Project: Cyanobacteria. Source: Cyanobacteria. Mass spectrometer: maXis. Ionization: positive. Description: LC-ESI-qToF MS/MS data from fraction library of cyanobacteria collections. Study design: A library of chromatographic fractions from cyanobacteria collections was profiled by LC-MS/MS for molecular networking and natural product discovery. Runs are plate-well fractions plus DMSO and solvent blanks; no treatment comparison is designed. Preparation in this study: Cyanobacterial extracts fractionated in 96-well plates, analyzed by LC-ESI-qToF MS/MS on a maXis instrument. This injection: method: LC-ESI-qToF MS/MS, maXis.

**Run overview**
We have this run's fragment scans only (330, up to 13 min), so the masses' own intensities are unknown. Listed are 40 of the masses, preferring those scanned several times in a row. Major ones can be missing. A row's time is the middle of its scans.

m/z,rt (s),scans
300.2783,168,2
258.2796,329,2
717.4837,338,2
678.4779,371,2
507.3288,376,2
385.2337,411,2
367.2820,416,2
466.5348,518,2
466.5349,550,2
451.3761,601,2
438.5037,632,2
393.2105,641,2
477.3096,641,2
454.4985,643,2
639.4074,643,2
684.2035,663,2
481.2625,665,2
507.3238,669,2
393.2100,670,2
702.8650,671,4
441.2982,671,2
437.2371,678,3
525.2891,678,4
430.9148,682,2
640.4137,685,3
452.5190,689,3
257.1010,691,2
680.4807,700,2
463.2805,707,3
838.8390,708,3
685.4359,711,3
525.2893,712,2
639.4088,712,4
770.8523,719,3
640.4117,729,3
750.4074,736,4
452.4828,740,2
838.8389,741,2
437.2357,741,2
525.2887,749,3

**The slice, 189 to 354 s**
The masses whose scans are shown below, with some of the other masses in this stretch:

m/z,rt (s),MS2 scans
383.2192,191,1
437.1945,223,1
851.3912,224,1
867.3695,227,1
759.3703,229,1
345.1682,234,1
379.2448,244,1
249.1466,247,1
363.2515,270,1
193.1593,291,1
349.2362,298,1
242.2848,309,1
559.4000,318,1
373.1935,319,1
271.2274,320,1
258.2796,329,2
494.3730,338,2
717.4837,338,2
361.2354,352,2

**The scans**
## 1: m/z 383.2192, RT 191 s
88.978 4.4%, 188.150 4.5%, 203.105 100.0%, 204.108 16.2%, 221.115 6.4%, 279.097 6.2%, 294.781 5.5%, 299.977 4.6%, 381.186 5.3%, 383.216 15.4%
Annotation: Tentative composition C22H32NaO4+.

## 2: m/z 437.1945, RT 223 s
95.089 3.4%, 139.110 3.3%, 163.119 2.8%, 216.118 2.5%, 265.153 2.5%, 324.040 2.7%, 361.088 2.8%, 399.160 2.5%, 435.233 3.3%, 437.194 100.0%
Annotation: Tentative composition C24H30NaO6+. This ion alone may not settle the call.

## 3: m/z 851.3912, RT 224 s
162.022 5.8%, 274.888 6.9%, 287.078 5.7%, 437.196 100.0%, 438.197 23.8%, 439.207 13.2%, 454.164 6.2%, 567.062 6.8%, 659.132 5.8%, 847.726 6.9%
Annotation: Tentative composition C48H60NaO12+. A better scan would help confirm this.
Peaks:
  287.078 = C12H15O8+

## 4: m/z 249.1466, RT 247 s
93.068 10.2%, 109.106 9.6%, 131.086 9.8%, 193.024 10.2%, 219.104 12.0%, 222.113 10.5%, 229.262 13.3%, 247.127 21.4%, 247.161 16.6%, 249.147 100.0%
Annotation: Tentative composition C15H21O3+. A better scan would help confirm this.

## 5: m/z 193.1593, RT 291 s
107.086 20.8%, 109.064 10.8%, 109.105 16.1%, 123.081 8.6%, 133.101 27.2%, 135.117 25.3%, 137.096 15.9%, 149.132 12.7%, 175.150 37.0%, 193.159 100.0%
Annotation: The ion is C13H21O+.

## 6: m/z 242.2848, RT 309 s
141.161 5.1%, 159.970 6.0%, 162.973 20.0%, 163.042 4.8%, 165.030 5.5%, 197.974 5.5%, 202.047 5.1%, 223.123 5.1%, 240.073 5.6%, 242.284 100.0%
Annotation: Tentative composition C16H36N+.

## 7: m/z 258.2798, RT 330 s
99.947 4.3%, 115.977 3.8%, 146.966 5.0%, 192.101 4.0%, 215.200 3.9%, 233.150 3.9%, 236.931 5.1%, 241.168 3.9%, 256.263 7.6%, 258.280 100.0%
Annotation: Tentative composition C16H36NO+. A better scan would help confirm this.

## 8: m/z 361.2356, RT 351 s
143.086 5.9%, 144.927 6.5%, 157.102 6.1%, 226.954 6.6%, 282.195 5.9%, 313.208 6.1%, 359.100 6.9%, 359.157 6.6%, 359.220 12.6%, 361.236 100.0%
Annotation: Tentative composition C22H33O4+. A better scan would help confirm this.

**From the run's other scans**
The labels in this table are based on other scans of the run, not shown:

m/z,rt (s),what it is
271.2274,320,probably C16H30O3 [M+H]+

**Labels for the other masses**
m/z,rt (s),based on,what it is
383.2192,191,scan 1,tentatively C22H32NaO4+
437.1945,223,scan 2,tentatively C24H30NaO6+
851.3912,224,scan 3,tentatively C48H60NaO12+
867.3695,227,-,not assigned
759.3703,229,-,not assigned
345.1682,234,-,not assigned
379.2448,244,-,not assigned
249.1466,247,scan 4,tentatively C15H21O3+
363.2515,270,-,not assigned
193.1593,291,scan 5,probably C13H21O+
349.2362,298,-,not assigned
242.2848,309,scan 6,tentatively C16H36N+
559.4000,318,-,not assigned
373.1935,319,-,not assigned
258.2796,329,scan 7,tentatively C16H36NO+
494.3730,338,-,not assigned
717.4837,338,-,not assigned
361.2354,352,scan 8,tentatively C22H33O4+